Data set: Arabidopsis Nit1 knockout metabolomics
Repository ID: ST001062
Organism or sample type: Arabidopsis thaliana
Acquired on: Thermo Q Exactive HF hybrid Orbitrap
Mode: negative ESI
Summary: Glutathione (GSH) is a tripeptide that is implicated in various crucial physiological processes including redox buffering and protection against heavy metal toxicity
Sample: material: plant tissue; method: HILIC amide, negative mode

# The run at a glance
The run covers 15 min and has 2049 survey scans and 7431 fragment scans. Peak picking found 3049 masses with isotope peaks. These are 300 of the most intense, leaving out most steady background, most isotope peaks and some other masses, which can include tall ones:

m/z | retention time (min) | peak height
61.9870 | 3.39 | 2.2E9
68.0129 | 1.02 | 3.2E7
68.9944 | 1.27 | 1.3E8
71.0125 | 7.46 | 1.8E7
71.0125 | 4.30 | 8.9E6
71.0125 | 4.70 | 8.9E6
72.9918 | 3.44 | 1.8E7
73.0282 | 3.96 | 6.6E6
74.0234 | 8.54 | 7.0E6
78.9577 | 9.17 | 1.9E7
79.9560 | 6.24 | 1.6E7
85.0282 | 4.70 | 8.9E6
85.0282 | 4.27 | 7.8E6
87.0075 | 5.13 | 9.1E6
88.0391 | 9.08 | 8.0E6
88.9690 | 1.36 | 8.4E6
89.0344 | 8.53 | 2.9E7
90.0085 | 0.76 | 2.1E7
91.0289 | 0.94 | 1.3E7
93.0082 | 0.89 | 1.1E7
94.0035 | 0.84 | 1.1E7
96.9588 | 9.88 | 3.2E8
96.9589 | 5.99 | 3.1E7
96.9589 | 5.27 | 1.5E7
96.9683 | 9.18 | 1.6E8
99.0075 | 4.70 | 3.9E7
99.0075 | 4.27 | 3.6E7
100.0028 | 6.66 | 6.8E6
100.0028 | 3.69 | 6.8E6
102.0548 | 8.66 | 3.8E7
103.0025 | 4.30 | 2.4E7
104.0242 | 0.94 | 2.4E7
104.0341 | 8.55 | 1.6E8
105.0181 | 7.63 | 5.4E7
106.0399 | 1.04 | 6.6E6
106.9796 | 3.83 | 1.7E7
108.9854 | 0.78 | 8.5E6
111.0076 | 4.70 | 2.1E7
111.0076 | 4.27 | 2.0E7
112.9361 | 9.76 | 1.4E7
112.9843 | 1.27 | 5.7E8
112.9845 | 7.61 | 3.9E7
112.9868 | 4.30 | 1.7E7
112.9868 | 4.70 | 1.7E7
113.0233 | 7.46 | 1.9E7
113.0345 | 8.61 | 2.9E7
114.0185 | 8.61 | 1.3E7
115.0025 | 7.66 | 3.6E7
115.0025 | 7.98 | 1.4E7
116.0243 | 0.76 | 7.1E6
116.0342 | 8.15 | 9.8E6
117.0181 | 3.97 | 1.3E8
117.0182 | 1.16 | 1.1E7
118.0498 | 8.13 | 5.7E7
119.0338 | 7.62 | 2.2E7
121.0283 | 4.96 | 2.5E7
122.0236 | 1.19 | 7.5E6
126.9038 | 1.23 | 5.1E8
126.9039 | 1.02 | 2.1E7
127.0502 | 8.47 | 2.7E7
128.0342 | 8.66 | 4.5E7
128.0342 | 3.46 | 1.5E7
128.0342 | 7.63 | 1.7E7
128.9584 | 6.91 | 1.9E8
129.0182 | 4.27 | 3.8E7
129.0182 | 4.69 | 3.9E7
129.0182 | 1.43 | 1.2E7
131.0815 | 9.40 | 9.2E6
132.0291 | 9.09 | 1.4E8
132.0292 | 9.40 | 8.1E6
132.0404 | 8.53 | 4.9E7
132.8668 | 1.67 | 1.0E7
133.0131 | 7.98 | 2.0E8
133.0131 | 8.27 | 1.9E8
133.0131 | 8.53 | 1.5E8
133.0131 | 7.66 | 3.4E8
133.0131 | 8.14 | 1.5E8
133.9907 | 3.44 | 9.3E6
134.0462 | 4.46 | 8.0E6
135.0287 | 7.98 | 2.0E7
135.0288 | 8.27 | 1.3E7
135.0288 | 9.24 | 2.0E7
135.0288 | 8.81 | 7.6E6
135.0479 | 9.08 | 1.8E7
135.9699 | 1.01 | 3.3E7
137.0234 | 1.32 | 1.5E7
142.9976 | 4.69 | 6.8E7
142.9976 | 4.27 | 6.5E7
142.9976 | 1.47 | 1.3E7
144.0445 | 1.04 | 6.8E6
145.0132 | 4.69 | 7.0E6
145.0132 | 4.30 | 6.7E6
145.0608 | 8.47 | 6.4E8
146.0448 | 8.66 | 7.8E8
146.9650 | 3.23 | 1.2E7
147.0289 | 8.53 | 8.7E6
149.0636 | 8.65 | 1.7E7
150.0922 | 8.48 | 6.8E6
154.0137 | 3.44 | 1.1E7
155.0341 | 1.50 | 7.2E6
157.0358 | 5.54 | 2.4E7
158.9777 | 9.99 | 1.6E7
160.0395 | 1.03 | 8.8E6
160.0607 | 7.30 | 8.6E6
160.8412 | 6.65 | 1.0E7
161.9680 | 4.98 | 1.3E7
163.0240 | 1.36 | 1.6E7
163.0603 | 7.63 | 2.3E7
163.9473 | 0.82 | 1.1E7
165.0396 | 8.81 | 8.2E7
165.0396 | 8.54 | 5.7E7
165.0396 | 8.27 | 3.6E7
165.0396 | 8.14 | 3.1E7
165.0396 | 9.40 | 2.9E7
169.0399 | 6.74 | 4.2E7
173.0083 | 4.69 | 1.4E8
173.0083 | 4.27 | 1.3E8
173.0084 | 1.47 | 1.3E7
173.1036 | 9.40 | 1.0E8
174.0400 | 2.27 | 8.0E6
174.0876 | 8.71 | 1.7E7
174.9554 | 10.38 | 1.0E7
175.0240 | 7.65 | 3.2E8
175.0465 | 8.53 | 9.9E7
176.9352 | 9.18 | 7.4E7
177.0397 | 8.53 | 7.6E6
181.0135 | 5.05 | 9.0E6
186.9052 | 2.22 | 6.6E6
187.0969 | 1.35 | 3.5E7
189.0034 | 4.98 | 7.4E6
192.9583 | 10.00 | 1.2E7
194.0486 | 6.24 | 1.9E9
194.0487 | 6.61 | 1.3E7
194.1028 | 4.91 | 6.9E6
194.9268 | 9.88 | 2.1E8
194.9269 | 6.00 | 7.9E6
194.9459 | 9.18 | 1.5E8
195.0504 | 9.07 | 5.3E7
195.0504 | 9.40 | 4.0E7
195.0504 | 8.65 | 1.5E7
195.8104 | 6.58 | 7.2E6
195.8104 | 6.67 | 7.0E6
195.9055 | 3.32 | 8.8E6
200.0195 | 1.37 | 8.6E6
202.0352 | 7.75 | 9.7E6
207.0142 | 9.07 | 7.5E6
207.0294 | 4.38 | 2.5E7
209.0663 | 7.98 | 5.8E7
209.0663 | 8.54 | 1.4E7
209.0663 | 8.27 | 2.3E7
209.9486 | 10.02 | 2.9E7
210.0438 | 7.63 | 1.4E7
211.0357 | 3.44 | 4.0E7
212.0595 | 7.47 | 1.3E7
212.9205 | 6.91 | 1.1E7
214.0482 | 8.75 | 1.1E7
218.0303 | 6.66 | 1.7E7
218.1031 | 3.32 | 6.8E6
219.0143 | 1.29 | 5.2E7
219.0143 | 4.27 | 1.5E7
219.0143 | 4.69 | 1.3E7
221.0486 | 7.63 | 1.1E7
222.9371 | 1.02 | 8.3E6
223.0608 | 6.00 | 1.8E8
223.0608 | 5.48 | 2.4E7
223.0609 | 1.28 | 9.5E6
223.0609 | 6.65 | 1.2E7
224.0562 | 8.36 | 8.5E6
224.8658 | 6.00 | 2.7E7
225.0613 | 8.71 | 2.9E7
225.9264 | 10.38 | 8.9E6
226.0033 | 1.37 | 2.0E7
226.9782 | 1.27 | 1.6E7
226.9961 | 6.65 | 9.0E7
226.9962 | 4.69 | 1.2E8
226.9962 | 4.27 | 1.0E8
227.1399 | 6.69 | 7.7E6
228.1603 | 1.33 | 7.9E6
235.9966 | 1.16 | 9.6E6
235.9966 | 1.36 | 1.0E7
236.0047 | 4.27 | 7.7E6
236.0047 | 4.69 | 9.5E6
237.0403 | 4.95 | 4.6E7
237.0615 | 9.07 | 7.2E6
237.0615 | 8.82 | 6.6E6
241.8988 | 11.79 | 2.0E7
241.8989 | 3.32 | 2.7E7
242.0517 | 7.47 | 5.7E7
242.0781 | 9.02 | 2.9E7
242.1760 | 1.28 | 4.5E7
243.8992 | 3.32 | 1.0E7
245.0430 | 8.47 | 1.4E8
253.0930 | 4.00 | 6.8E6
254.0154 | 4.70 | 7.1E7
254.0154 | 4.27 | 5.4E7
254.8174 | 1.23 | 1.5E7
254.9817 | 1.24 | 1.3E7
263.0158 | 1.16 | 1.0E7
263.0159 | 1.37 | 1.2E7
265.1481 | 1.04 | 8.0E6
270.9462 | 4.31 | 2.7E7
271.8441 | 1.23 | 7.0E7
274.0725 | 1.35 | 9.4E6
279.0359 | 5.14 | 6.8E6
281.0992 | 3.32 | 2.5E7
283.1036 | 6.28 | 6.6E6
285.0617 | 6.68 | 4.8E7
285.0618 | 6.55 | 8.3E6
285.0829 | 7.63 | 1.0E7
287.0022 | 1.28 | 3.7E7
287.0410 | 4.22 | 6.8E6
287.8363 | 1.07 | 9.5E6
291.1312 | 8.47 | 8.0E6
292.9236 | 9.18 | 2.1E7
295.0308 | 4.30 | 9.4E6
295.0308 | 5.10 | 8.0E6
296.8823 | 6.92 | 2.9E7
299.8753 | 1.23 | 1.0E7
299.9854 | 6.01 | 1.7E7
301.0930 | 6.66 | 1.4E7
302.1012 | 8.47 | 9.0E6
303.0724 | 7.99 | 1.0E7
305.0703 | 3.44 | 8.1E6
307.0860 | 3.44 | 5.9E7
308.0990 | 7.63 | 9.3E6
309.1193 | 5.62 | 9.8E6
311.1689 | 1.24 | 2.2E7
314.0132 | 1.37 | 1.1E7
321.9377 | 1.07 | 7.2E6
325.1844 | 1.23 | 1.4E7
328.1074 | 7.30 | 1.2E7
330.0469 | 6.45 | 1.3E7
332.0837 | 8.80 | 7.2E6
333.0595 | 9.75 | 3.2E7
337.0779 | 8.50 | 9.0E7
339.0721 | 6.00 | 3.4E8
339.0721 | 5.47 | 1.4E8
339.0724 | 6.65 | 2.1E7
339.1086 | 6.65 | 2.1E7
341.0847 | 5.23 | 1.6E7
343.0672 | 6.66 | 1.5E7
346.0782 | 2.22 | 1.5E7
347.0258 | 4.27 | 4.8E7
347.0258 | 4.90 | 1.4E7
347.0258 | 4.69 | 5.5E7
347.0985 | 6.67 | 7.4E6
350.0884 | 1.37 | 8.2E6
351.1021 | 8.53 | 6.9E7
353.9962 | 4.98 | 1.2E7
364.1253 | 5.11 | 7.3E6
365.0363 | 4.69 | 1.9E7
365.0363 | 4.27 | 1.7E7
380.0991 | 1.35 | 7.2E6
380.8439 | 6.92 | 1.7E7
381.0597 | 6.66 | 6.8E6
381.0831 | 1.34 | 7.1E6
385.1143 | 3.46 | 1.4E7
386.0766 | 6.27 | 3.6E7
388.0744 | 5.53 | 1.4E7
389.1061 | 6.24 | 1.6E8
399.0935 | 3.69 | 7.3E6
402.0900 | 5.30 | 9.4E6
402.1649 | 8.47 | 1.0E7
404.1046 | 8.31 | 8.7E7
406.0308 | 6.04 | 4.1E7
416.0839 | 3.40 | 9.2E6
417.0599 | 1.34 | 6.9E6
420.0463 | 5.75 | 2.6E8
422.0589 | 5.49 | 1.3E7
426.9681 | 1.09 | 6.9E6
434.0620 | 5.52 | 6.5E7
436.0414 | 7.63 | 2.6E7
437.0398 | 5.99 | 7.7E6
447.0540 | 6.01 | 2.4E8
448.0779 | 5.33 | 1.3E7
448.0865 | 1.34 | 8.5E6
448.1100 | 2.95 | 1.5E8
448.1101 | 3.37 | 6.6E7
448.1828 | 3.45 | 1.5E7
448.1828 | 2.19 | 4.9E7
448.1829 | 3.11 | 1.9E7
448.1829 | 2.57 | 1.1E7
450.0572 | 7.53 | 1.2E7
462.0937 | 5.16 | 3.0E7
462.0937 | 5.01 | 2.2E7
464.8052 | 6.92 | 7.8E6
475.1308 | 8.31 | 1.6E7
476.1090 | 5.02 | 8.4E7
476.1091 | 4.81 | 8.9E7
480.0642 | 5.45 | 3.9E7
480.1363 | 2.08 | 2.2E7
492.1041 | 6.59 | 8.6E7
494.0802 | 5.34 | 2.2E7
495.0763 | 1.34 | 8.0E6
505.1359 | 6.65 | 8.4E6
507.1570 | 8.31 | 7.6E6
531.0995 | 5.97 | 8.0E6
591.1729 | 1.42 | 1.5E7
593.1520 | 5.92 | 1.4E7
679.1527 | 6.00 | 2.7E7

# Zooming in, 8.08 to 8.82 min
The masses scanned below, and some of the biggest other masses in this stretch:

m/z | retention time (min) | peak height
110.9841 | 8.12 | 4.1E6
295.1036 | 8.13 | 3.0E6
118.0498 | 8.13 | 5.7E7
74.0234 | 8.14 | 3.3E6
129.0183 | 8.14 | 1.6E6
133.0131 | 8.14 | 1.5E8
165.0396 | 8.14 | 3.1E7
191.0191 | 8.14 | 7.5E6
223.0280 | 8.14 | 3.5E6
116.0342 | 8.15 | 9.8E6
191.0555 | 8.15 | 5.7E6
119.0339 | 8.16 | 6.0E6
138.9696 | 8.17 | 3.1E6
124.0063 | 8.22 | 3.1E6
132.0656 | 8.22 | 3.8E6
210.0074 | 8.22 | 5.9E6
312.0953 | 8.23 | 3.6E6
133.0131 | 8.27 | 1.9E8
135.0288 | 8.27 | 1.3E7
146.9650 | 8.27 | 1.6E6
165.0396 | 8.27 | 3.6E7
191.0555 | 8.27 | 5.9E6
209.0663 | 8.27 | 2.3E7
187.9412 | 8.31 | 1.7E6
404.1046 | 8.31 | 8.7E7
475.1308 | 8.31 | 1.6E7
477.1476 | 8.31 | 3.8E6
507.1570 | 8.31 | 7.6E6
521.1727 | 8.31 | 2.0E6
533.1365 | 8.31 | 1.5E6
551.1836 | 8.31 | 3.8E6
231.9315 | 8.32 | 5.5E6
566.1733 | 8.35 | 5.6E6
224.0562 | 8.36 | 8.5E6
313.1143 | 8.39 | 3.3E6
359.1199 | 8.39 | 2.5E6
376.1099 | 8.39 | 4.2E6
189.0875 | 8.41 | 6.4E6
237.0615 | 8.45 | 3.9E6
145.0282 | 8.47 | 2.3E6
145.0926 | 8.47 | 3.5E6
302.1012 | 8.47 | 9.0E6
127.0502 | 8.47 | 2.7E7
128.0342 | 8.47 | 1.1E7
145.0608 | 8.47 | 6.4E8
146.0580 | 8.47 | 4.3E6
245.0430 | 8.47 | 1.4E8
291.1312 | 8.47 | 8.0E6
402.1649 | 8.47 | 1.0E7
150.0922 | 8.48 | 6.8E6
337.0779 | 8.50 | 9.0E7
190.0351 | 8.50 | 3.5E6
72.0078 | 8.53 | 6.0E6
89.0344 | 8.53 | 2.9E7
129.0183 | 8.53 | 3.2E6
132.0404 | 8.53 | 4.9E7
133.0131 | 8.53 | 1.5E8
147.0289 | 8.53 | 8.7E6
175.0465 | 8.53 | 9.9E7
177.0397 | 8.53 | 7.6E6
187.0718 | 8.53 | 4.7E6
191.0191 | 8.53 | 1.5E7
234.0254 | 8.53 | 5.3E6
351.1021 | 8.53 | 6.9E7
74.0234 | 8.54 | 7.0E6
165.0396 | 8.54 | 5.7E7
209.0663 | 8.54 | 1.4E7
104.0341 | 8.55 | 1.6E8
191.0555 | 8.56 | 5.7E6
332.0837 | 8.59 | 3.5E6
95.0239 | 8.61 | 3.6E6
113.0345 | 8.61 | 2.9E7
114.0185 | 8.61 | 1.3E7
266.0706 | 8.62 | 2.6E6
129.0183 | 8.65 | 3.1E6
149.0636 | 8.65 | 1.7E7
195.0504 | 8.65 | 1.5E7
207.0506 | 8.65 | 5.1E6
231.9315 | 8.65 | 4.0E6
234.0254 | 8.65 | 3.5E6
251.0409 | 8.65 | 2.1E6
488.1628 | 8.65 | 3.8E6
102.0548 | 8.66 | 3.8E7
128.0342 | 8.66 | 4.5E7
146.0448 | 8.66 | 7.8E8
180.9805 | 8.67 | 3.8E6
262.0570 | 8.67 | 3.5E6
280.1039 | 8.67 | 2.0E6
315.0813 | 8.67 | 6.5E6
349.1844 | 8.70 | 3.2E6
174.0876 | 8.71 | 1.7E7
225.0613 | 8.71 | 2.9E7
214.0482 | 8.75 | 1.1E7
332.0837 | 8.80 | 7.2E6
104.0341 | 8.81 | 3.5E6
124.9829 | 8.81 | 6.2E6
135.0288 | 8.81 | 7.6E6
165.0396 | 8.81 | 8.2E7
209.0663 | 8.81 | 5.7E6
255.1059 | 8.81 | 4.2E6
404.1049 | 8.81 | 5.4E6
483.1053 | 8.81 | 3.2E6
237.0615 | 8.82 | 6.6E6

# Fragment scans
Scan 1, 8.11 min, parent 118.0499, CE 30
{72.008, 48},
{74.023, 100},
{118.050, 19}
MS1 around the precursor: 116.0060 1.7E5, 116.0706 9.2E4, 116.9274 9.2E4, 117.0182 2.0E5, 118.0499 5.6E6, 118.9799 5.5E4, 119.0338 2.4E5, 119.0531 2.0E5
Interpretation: Composition C4H8NO3-; not identified further. Confidence 1.00.
Peak assignments:
  118.050: C4H8NO3- precursor
  74.023: C2H4NO2- (loss of C2H4O)
  72.008: C2H2NO2- (loss of C2H6O)

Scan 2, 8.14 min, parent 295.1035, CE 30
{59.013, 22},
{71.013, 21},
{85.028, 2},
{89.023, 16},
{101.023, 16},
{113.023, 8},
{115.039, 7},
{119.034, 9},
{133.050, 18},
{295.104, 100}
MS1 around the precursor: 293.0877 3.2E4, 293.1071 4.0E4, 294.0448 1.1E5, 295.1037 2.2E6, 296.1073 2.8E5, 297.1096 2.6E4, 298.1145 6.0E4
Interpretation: Neutral losses: C6H10O5 to 133.050, C6H12O6 to 115.039. By mass alone: 115.039 C5H7O3-, 113.023 C5H5O3-, 101.023 C4H5O3-, 89.023 C3H5O3-, 71.013 C3H3O2-, 59.013 C2H3O2-. Often a marker: 113.023 (hexuronic acid or hexose fragment), 89.023 (lactate); isomers are possible. Ranked ion formulas (unconfirmed): C12H15N4O5- 0.08.

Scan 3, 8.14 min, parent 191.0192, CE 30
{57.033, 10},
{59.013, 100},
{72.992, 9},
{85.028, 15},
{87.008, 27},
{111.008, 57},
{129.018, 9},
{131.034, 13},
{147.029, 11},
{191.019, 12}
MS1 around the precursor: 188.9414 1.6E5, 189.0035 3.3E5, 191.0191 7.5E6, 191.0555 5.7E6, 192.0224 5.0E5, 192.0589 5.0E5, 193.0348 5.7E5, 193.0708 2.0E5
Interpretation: Likely formula C6H8O7 ([M-H]-, ion C6H7O7-). Confidence 1.00.
Peak assignments:
  191.019: C6H7O7- precursor
  147.029: C5H7O5- (loss of CO2)
  129.018: C5H5O4- (loss of CH2O3)
  111.008: C5H3O3- (loss of CH4O4)
  87.008: C3H3O3-
  85.028: C4H5O2-
  72.992: C2HO3-
  59.013: C2H3O2-
  57.033: C3H5O-
Possible structures for C6H8O7 [M-H]- (probability):
  Citric acid, O=C(O)CC(O)(CC(=O)O)C(=O)O: 44%
  Isocitric acid, O=C(O)CC(C(=O)O)C(O)C(=O)O: 8%
  2,3,4,5-tetrahydroxy-6-oxohex-2-enoic acid, O=CC(O)C(O)C(O)=C(O)C(=O)O: 7%
  none of these: 41%

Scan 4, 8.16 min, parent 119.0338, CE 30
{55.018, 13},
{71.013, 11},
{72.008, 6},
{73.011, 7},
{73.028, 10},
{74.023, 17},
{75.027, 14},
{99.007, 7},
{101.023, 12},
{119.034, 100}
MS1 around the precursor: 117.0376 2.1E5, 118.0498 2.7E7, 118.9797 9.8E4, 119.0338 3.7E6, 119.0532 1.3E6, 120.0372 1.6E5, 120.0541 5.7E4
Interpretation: Composition C4H7O4-; not identified further.

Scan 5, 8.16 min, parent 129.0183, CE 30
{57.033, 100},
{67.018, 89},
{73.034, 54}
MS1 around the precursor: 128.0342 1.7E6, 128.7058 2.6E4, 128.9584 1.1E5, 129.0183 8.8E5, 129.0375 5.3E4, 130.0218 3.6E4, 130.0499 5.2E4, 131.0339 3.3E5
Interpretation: Composition C5H5O4-; not identified further. A better scan would help confirm this. Confidence 0.94.
Peak assignments:
  67.018: C4H3O- (loss of CH2O3)
  57.033: C3H5O- (loss of C2O3)

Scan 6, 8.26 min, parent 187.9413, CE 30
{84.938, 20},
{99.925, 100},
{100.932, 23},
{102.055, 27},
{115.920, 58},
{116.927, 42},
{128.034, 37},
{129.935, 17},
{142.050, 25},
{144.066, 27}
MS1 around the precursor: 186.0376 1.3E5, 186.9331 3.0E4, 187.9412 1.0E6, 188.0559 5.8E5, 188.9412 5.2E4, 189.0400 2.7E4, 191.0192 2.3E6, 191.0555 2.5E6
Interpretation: Reads as inorganic or metal-containing ion. Confidence 0.80.

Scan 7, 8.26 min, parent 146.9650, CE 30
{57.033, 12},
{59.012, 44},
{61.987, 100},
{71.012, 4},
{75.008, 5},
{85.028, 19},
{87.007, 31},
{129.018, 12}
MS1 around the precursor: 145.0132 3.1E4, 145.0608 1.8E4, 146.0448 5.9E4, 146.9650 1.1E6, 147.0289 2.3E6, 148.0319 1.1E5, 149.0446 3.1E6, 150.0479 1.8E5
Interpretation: No annotation. The spectrum may be mixed.

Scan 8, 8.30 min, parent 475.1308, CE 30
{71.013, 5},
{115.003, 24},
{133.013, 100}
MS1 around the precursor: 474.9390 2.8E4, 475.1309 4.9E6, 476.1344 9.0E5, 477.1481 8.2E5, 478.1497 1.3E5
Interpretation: Best ion formula, uncertain: C16H27O16-. Confidence 0.51.
Peak assignments:
  133.013: C4H5O5-
  115.003: C4H3O4-
  71.013: C3H3O2-

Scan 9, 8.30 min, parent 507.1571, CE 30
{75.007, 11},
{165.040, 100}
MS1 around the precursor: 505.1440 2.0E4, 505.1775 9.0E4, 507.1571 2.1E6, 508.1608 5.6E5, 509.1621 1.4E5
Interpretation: By mass alone: 75.007 C2H3O3-. Ranked ion formulas (unconfirmed): C18H27N4O13- 0.14.

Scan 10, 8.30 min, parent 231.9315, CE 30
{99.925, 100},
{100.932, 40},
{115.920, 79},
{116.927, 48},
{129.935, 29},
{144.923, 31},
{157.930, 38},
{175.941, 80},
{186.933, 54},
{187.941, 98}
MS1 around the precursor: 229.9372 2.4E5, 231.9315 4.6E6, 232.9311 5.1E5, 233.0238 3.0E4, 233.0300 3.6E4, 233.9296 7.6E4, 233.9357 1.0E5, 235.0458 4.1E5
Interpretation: Reads as inorganic or metal-containing ion. Confidence 0.80.

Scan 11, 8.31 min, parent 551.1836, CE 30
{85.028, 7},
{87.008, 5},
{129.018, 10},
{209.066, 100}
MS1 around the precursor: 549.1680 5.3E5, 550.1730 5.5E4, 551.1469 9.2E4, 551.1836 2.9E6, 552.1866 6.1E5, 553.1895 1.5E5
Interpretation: By mass alone: 85.028 C4H5O2-. Ranked ion formulas (unconfirmed): C20H31N4O14- 0.18.

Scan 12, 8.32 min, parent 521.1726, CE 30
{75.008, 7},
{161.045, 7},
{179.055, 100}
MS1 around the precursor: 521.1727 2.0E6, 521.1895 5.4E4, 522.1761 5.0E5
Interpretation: Best ion formula, uncertain: C18H33O17-. Confidence 0.67.
Peak assignments:
  179.055: C6H11O6-
  161.045: C6H9O5-
  75.008: C2H3O3-

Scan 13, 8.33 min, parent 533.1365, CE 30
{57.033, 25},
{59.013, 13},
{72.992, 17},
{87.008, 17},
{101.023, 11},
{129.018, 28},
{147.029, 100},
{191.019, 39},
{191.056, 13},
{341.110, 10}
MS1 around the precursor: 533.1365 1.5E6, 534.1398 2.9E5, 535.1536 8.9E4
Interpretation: Likely formula C18H30O18 ([M-H]-, ion C18H29O18-). Confidence 0.86.
Peak assignments:
  147.029: C5H7O5-
  129.018: C5H5O4-
  101.023: C4H5O3-
  87.008: C3H3O3-
  72.992: C2HO3-
  59.013: C2H3O2-
  57.033: C3H5O-

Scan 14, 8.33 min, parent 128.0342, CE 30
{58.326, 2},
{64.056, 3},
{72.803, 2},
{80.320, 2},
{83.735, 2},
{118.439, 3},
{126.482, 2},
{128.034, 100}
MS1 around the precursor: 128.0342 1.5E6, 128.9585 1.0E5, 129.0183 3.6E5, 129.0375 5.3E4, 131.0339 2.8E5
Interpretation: Composition C5H6NO3-; not identified further. A better scan would help confirm this.

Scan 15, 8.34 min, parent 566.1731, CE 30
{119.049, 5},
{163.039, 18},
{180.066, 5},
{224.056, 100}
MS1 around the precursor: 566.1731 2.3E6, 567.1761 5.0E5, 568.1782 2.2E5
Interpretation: Unknown.

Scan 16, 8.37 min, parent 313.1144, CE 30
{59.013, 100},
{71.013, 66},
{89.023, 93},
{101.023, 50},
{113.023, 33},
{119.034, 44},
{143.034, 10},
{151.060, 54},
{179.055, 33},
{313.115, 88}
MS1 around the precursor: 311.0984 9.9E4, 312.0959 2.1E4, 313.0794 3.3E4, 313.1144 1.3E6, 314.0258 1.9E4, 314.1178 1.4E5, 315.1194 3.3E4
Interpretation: Neutral losses: C6H10O5 to 151.060. Ranked ion formulas (unconfirmed): C11H21O10- 0.77; C12H17N4O6- 0.22. Under C11H21O10-: peaks explained: 179.055 C6H11O6-, 151.060 C5H11O5-, 143.034 C6H7O4-, 119.034 C4H7O4-, 113.023 C5H5O3-, 101.023 C4H5O3-, 89.023 C3H5O3-, 71.013 C3H3O2-, 59.013 C2H3O2-.

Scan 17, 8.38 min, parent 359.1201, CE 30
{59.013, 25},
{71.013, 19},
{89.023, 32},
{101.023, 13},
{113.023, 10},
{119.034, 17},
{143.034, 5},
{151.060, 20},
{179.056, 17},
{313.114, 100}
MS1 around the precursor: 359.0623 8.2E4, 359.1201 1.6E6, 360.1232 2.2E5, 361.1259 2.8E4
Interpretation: Composition C12H23O12-; not identified further. Confidence 0.98.
Peak assignments:
  179.056: C6H11O6-
  151.060: C5H11O5-
  143.034: C6H7O4-
  119.034: C4H7O4-
  113.023: C5H5O3-
  101.023: C4H5O3-
  89.023: C3H5O3-
  71.013: C3H3O2-
  59.013: C2H3O2-

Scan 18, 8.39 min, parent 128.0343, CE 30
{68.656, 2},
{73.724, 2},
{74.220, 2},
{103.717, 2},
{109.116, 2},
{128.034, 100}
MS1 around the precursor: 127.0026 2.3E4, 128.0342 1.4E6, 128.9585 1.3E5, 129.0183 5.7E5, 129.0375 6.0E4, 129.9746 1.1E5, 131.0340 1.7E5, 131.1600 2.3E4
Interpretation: Composition C5H6NO3-; not identified further. A better scan would help confirm this.

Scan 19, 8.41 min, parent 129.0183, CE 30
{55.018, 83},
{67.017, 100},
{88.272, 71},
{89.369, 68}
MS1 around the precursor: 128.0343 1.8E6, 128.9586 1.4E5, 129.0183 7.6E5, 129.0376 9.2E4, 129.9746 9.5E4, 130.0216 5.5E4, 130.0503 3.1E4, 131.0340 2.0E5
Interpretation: Composition C5H5O4-; not identified further. A better scan would help confirm this. Confidence 0.96.
Peak assignments:
  67.017: C4H3O- (loss of CH2O3)
  55.018: C3H3O- (loss of C2H2O3)

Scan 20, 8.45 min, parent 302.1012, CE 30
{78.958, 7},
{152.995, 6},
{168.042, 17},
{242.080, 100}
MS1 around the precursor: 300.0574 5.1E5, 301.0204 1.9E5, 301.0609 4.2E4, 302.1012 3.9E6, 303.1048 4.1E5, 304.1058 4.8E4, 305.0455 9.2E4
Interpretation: Composition C9H21NO8P-; not identified further.

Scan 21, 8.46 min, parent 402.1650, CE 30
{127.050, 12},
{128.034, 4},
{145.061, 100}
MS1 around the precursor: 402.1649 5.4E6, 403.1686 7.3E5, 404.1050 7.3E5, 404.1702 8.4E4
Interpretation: Ranked ion formulas (unconfirmed): C20H24N3O6- 0.10.

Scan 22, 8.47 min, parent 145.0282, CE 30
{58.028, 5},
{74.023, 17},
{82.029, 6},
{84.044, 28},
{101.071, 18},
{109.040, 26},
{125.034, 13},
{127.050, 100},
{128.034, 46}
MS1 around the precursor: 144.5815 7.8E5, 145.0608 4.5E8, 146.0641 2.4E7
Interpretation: By mass alone: 82.029 C4H4NO-. The spectrum may be mixed.

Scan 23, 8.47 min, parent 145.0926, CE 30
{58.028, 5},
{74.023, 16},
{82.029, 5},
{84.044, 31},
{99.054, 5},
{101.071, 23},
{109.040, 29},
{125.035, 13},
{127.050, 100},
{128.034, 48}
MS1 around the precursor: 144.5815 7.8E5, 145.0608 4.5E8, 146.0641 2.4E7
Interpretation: Unassigned. The spectrum may be mixed.

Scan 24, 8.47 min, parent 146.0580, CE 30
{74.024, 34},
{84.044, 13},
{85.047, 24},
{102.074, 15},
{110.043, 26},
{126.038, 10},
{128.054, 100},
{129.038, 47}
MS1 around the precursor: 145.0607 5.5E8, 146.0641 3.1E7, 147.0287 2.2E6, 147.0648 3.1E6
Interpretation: By mass alone: 84.044 C4H6NO-. The spectrum may be mixed.

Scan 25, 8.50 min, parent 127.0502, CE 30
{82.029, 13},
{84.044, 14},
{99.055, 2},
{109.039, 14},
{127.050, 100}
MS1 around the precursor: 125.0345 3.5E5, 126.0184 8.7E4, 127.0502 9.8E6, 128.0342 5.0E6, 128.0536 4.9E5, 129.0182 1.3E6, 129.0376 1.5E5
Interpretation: Likely formula C5H8N2O2 ([M-H]-, ion C5H7N2O2-). Confidence 0.85.
Peak assignments:
  127.050: C5H7N2O2- precursor
  109.039: C5H5N2O- (loss of H2O)
  99.055: C4H7N2O- (loss of CO)
  84.044: C4H6NO- (loss of HNCO)
  82.029: C4H4NO- (loss of CH3NO)

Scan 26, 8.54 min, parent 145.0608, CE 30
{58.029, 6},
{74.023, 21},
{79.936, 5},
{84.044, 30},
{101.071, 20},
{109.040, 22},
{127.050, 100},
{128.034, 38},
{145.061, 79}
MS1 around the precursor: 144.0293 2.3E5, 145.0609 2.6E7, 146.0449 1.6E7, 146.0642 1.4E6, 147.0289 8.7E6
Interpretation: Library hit: Glutamine; C5H10N2O3; [M-H]-; NC(=O)CCC(N)C(=O)O.
Peak assignments:
  145.061: C5H9N2O3- precursor
  128.034: C5H6NO3- (loss of NH3)
  127.050: C5H7N2O2- (loss of H2O)
  109.040: C5H5N2O- (loss of 2 H2O)
  101.071: C4H9N2O- (loss of CO2)
  84.044: C4H6NO- (loss of CH3NO2)
  74.023: C2H4NO2- glycinate

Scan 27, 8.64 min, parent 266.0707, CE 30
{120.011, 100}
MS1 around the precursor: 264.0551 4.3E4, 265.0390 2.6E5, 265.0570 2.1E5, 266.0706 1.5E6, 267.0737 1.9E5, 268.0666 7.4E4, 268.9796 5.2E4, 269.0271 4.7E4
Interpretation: Best ion formula, uncertain: C9H16NO6S-. Confidence 0.76.
Peak assignments:
  120.011: C3H6NO2S-

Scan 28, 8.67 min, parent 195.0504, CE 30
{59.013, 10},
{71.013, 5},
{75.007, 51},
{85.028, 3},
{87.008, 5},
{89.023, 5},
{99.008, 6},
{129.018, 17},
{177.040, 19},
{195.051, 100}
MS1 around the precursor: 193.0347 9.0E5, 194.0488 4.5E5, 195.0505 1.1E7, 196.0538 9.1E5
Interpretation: C6H12O7, [M-H]-: Gluconic acid or an isomer (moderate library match). O=C(O)C(O)C(O)C(O)C(O)CO.
Peak assignments:
  195.051: C6H11O7- precursor
  177.040: C6H9O6- (loss of H2O)
  129.018: C5H5O4-
  99.008: C4H3O3-
  89.023: C3H5O3-
  87.008: C3H3O3-
  85.028: C4H5O2-
  75.007: C2H3O3-
  71.013: C3H3O2-
  59.013: C2H3O2-

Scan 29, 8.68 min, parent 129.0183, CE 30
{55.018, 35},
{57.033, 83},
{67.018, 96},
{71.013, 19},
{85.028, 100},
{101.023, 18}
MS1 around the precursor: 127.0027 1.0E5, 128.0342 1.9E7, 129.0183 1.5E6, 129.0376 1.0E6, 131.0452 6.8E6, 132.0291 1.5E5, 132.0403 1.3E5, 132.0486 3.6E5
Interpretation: Composition C5H5O4-; not identified further. Confidence 1.00.
Peak assignments:
  101.023: C4H5O3- (loss of CO)
  85.028: C4H5O2- (loss of CO2)
  71.013: C3H3O2- (loss of C2H2O2)
  67.018: C4H3O- (loss of CH2O3)
  57.033: C3H5O- (loss of C2O3)
  55.018: C3H3O- (loss of C2H2O3)

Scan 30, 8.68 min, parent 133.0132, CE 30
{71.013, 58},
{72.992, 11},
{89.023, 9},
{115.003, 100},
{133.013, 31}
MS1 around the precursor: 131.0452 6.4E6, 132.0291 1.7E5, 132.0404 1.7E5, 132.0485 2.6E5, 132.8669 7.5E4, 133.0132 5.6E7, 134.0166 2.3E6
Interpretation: Composition C4H5O5-; not identified further. Confidence 0.92.
Peak assignments:
  133.013: C4H5O5- precursor
  115.003: C4H3O4- (loss of H2O)
  89.023: C3H5O3- (loss of CO2)
  72.992: C2HO3- (loss of C2H4O2)
  71.013: C3H3O2- (loss of CH2O3)

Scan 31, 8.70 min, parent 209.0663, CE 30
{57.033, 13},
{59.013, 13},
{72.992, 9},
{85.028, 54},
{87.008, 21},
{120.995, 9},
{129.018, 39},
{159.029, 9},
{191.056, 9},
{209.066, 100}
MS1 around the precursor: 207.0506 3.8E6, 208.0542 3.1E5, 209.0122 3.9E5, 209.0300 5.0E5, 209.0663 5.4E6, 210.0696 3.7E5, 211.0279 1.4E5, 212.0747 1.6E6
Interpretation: Likely formula C7H14O7 ([M-H]-, ion C7H13O7-). Confidence 0.98.
Peak assignments:
  209.066: C7H13O7- precursor
  191.056: C7H11O6- (loss of H2O)
  159.029: C6H7O5-
  129.018: C5H5O4-
  87.008: C3H3O3-
  85.028: C4H5O2-
  72.992: C2HO3-
  59.013: C2H3O2-
  57.033: C3H5O-
Possible structures for C7H14O7 [M-H]- (probability):
  2,4,5,6-tetrahydroxy-3-methoxyhexanoic acid, COC(C(O)C(=O)O)C(O)C(O)CO (in silico): 12%
  COC(CO)C(O)C(O)C(O)C(=O)O (in silico): 3%
  none of these: 85%

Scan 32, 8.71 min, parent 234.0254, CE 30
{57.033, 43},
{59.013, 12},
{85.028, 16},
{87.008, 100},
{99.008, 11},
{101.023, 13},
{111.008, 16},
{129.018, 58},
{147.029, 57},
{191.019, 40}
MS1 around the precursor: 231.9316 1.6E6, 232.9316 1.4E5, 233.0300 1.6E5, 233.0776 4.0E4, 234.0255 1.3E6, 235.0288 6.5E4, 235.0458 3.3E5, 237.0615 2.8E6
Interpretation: Likely formula C7H9NO8 ([M-H]-, ion C7H8NO8-). Confidence 0.95.
Peak assignments:
  191.019: C6H7O7- (loss of HNCO)
  147.029: C5H7O5- (loss of C2HNO3)
  129.018: C5H5O4-
  111.008: C5H3O3-
  101.023: C4H5O3-
  99.008: C4H3O3-
  87.008: C3H3O3-
  85.028: C4H5O2-
  59.013: C2H3O2-
  57.033: C3H5O-

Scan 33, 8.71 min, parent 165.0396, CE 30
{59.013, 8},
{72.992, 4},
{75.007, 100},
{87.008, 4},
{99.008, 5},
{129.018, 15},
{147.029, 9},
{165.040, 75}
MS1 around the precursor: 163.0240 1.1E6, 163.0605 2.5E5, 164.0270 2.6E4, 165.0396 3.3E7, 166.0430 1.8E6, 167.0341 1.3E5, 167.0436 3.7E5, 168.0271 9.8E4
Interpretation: Composition C5H9O6-; not identified further. Confidence 1.00.
Peak assignments:
  165.040: C5H9O6- precursor
  147.029: C5H7O5- (loss of H2O)
  129.018: C5H5O4- (loss of 2 H2O)
  99.008: C4H3O3-
  87.008: C3H3O3- (loss of C2H6O3)
  75.007: C2H3O3- (loss of C3H6O3)
  72.992: C2HO3- (loss of C3H8O3)
  59.013: C2H3O2-

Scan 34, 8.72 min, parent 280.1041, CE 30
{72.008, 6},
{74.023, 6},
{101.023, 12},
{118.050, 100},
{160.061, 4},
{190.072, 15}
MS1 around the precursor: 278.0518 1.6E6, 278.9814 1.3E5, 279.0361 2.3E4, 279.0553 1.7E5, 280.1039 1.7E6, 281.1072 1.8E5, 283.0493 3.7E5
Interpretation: Neutral losses: C6H10O5 to 118.050. Ranked ion formulas (unconfirmed): C10H18NO8- 0.83; C11H22NO3S2- 0.10. Under C10H18NO8-: assigned product ions: 190.072 C7H12NO5-, 160.061 C6H10NO4-, 118.050 C4H8NO3-, 101.023 C4H5O3-, 74.023 C2H4NO2-, 72.008 C2H2NO2-.

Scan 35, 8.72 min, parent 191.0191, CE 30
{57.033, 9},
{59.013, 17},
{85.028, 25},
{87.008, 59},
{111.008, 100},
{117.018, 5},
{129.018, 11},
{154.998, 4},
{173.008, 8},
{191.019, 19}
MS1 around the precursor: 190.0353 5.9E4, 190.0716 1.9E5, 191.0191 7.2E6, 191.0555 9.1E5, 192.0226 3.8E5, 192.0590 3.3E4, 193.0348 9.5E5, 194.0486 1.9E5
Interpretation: C6H8O7, seen as [M-H]-. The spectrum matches Citric acid, O=C(O)CC(O)(CC(=O)O)C(=O)O (MSI level 2).
Peak assignments:
  191.019: C6H7O7- precursor
  173.008: C6H5O6- (loss of H2O)
  129.018: C5H5O4- (loss of CH2O3)
  111.008: C5H3O3- (loss of CH4O4)
  87.008: C3H3O3-
  85.028: C4H5O2-
  57.033: C3H5O-

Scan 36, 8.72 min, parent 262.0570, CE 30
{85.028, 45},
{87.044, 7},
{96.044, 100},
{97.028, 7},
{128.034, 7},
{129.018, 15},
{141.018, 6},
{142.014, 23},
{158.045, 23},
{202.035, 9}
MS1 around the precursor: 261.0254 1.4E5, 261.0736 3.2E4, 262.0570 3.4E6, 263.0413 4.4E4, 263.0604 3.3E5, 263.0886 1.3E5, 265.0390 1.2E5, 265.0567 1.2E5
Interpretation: Likely formula C9H13NO8 ([M-H]-, ion C9H12NO8-). Confidence 0.97.
Peak assignments:
  202.035: C7H8NO6- (loss of C2H4O2)
  158.045: C6H8NO4-
  142.014: C5H4NO4-
  141.018: C6H5O4-
  129.018: C5H5O4-
  128.034: C5H6NO3-
  97.028: C5H5O2-
  96.044: C5H6NO-
  87.044: C4H7O2-
  85.028: C4H5O2-
Possible structures for C9H13NO8 [M-H]- (probability):
  Ascorbalamic acid, O=C(O)C1CC(O)(C2(O)OCC(O)C2O)C(=O)N1: 27%
  O=C1NC(=O)C(C2OC(CO)C(O)C(O)C2O)O1: 5%
  none of these: 68%

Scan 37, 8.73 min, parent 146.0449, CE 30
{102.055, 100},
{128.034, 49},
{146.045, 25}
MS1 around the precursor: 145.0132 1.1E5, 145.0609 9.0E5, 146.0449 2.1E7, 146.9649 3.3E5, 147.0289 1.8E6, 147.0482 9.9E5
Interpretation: Likely formula C5H9NO4 ([M-H]-, ion C5H8NO4-). Confidence 0.98.
Peak assignments:
  146.045: C5H8NO4- precursor
  128.034: C5H6NO3- (loss of H2O)
  102.055: C4H8NO2- (loss of CO2)
Possible structures for C5H9NO4 [M-H]- (probability):
  glutamic acid, NC(CCC(=O)O)C(=O)O: 11%
  threo-beta-Methylaspartic acid, CC(C(=O)O)C(N)C(=O)O: 4%
  none of these: 85%

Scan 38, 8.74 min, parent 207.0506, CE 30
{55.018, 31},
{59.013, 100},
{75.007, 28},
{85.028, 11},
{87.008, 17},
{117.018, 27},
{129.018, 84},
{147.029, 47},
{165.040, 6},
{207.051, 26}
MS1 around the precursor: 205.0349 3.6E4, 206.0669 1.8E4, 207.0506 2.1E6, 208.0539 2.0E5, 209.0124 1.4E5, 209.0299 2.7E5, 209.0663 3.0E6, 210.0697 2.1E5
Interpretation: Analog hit: Ribono-1,4-lactone | O=C1OC(CO)C(O)C1O | [M+HCOO]- | delta +14.0157 | +CH2. Likely C6H10O5, observed as [M+HCOO]-. Treat the relationship as a lead only.
Peak assignments:
  207.051: C7H11O7- precursor
  147.029: C5H7O5- (loss of C2H4O2)
  129.018: C5H5O4- (loss of C2H6O3)
  85.028: C4H5O2-
  75.007: C2H3O3-
  59.013: C2H3O2-

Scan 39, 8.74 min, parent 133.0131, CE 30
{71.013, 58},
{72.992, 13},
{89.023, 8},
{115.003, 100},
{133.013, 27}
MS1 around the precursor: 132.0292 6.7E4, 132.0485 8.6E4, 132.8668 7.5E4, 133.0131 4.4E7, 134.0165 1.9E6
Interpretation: Composition C4H5O5-; not identified further. Confidence 0.92.
Peak assignments:
  133.013: C4H5O5- precursor
  115.003: C4H3O4- (loss of H2O)
  89.023: C3H5O3- (loss of CO2)
  72.992: C2HO3- (loss of C2H4O2)
  71.013: C3H3O2- (loss of CH2O3)

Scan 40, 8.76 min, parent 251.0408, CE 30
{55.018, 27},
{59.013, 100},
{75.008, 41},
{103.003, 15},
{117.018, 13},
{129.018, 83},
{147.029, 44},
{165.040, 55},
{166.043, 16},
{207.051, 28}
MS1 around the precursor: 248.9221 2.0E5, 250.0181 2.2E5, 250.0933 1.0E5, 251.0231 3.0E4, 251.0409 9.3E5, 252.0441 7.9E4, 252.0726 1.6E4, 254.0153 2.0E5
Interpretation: Likely formula C8H12O9 ([M-H]-, ion C8H11O9-). Confidence 0.99.
Peak assignments:
  207.051: C7H11O7- (loss of CO2)
  165.040: C5H9O6- (loss of C3H2O3)
  147.029: C5H7O5-
  129.018: C5H5O4-
  117.018: C4H5O4-
  103.003: C3H3O4-
  75.008: C2H3O3-
  59.013: C2H3O2-
  55.018: C3H3O-

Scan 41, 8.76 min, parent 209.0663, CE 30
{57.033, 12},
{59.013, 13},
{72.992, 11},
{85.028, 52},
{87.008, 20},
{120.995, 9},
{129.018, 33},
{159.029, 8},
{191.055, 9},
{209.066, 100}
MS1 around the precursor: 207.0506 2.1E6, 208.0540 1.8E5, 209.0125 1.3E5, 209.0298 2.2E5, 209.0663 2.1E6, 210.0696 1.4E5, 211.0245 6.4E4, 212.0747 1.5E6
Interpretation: Composition C7H13O7-; not identified further. Confidence 1.00.
Peak assignments:
  209.066: C7H13O7- precursor
  191.055: C7H11O6- (loss of H2O)
  159.029: C6H7O5-
  129.018: C5H5O4-
  87.008: C3H3O3-
  85.028: C4H5O2-
  72.992: C2HO3-
  59.013: C2H3O2-
  57.033: C3H5O-

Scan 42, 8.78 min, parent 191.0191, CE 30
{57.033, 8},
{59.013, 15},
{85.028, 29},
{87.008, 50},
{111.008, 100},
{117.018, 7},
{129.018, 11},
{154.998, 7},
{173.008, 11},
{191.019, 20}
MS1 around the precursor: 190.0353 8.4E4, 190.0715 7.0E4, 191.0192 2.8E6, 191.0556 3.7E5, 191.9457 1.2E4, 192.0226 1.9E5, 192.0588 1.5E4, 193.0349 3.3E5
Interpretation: Putatively Citric acid (C6H8O7, [M-H]-): O=C(O)CC(O)(CC(=O)O)C(=O)O.
Peak assignments:
  191.019: C6H7O7- precursor
  173.008: C6H5O6- (loss of H2O)
  129.018: C5H5O4- (loss of CH2O3)
  111.008: C5H3O3- (loss of CH4O4)
  87.008: C3H3O3-
  85.028: C4H5O2-
  57.033: C3H5O-

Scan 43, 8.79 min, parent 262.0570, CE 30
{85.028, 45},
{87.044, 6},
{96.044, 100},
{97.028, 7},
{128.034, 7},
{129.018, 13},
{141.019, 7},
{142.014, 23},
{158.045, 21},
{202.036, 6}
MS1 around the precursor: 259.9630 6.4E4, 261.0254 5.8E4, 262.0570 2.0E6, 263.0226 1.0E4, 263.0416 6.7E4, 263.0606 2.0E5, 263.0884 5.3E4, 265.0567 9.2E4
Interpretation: Likely formula C9H13NO8 ([M-H]-, ion C9H12NO8-). Confidence 0.97.
Peak assignments:
  158.045: C6H8NO4-
  142.014: C5H4NO4-
  141.019: C6H5O4-
  129.018: C5H5O4-
  128.034: C5H6NO3-
  97.028: C5H5O2-
  96.044: C5H6NO-
  87.044: C4H7O2-
  85.028: C4H5O2-
Possible structures for C9H13NO8 [M-H]- (probability):
  Ascorbalamic acid, O=C(O)C1CC(O)(C2(O)OCC(O)C2O)C(=O)N1: 27%
  O=C1NC(=O)C(C2OC(CO)C(O)C(O)C2O)O1: 5%
  none of these: 68%

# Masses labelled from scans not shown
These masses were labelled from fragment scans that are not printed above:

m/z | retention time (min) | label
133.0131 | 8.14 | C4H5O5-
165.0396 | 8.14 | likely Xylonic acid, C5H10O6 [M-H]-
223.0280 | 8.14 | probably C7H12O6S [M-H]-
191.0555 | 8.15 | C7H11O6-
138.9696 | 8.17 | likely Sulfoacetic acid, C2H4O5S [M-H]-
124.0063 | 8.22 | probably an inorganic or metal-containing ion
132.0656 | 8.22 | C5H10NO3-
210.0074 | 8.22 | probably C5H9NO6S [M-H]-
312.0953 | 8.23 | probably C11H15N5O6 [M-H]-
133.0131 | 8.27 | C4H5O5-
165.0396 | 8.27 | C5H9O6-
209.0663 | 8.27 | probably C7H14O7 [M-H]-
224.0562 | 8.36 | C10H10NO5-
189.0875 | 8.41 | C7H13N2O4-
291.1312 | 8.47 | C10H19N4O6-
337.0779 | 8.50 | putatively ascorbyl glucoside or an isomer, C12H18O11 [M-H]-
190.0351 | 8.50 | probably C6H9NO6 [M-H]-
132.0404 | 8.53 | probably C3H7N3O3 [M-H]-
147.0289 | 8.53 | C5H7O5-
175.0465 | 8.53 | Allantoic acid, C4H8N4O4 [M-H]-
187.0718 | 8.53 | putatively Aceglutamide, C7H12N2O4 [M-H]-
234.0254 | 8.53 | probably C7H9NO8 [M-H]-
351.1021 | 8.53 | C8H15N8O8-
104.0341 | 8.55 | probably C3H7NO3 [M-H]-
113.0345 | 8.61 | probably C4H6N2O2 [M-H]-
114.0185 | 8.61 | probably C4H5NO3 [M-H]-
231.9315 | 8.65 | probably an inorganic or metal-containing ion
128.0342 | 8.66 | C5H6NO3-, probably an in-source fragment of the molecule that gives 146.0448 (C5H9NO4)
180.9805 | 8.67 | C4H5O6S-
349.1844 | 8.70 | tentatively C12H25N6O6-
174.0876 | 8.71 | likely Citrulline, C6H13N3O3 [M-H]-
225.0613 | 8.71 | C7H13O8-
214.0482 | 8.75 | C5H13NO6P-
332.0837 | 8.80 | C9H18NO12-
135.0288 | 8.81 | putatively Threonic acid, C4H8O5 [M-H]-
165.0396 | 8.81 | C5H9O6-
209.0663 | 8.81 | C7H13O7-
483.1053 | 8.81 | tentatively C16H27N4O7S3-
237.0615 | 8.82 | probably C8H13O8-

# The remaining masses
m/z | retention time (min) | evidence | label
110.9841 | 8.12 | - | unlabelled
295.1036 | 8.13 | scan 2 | unlabelled
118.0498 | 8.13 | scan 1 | C4H8NO3-
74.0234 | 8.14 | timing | probably an in-source fragment of the molecule that gives 118.0498 (C4H8NO3-)
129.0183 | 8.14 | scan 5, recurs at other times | probably C5H5O4- (perhaps background, or a peak's tail)
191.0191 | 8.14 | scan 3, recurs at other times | probably C6H8O7 [M-H]- (perhaps background, or a peak's tail)
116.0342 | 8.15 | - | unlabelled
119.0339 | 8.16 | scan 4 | probably C4H7O4-
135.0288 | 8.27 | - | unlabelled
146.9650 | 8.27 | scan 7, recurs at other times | unlabelled (perhaps background, or a peak's tail)
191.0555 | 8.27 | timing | probably [M-H-H2O]- of the molecule that gives 209.0663 (C7H14O7)
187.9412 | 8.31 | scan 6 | probably an inorganic or metal-containing ion
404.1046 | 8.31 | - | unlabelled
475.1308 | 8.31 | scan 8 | tentatively C16H27O16-
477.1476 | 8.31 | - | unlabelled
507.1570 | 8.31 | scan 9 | unlabelled
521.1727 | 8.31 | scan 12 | tentatively C18H33O17-
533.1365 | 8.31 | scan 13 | probably C18H30O18 [M-H]-
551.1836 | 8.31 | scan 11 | unlabelled
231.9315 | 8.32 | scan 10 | probably an inorganic or metal-containing ion
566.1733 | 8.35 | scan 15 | unlabelled
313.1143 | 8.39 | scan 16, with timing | probably [M-H]- of the molecule that gives 359.1199 (C11H22O10)
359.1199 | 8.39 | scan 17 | C12H23O12-, which with 313.1143 and 376.1099 fits [M+HCOO]- of C11H22O10
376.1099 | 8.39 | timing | probably [M+NO3]- of the molecule that gives 359.1199 (C11H22O10)
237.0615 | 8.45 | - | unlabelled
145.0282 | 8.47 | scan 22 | unlabelled
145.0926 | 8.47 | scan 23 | unlabelled
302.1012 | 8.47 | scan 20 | probably C9H21NO8P-
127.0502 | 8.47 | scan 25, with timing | probably [M-H-H2O]- of the molecule that gives 145.0608 (putatively Glutamine)
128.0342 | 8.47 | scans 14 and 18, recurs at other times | probably C5H6NO3- (perhaps background, or a peak's tail)
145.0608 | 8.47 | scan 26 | putatively Glutamine, C5H10N2O3 [M-H]-
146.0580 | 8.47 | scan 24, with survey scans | probably an isotope peak of 145.0608
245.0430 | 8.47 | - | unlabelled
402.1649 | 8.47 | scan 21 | unlabelled
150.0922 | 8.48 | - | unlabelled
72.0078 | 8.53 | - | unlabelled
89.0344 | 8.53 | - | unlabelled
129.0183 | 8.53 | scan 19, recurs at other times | probably C5H5O4- (perhaps background, or a peak's tail)
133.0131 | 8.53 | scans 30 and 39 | C4H5O5-
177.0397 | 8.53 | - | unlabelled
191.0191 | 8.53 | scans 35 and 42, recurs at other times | putatively Citric acid, C6H8O7 [M-H]- (perhaps background, or a peak's tail)
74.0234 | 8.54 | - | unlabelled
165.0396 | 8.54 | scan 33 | C5H9O6-
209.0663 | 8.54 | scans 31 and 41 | probably C7H14O7 [M-H]-
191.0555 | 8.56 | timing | probably [M-H-H2O]- of the molecule that gives 209.0663 (C7H14O7)
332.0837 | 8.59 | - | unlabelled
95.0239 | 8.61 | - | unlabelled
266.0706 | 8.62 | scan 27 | tentatively C9H16NO6S-
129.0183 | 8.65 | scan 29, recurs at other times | C5H5O4- (perhaps background, or a peak's tail)
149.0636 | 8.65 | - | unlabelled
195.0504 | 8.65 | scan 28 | tentatively Gluconic acid or an isomer, C6H12O7 [M-H]-
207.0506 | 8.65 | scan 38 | probably C6H10O5 [M+HCOO]-
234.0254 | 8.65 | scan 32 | probably C7H9NO8 [M-H]-
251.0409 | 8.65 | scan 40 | probably C8H12O9 [M-H]-
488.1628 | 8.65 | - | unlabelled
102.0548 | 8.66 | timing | probably an in-source fragment of the molecule that gives 146.0448 (C5H9NO4)
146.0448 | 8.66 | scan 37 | probably C5H9NO4 [M-H]-
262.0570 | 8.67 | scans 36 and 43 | probably C9H13NO8 [M-H]-
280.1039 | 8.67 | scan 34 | unlabelled
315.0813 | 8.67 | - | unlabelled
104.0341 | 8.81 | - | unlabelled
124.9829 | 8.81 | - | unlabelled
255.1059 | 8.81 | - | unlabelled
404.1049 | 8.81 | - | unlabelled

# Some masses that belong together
- At 8.27 min, 2 masses probably come from one molecule, C7H14O7: 209.0663 [M-H]- and 191.0555 [M-H-H2O]-.
- At 8.39 min, 3 masses probably come from one molecule, C11H22O10: 359.1199 [M+HCOO]-, 313.1143 [M-H]- and 376.1099 [M+NO3]-.
- At 8.47 min, 2 masses probably come from one molecule, putatively Glutamine (C5H10N2O3): 145.0608 [M-H]- and 127.0502 [M-H-H2O]-.
- At 8.54 min, 2 masses probably come from one molecule, C7H14O7: 209.0663 [M-H]- and 191.0555 [M-H-H2O]-.
- At 8.66 min, 3 masses probably come from one molecule, C5H9NO4: 146.0448 [M-H]-, 102.0548 fragment and 128.0342 fragment.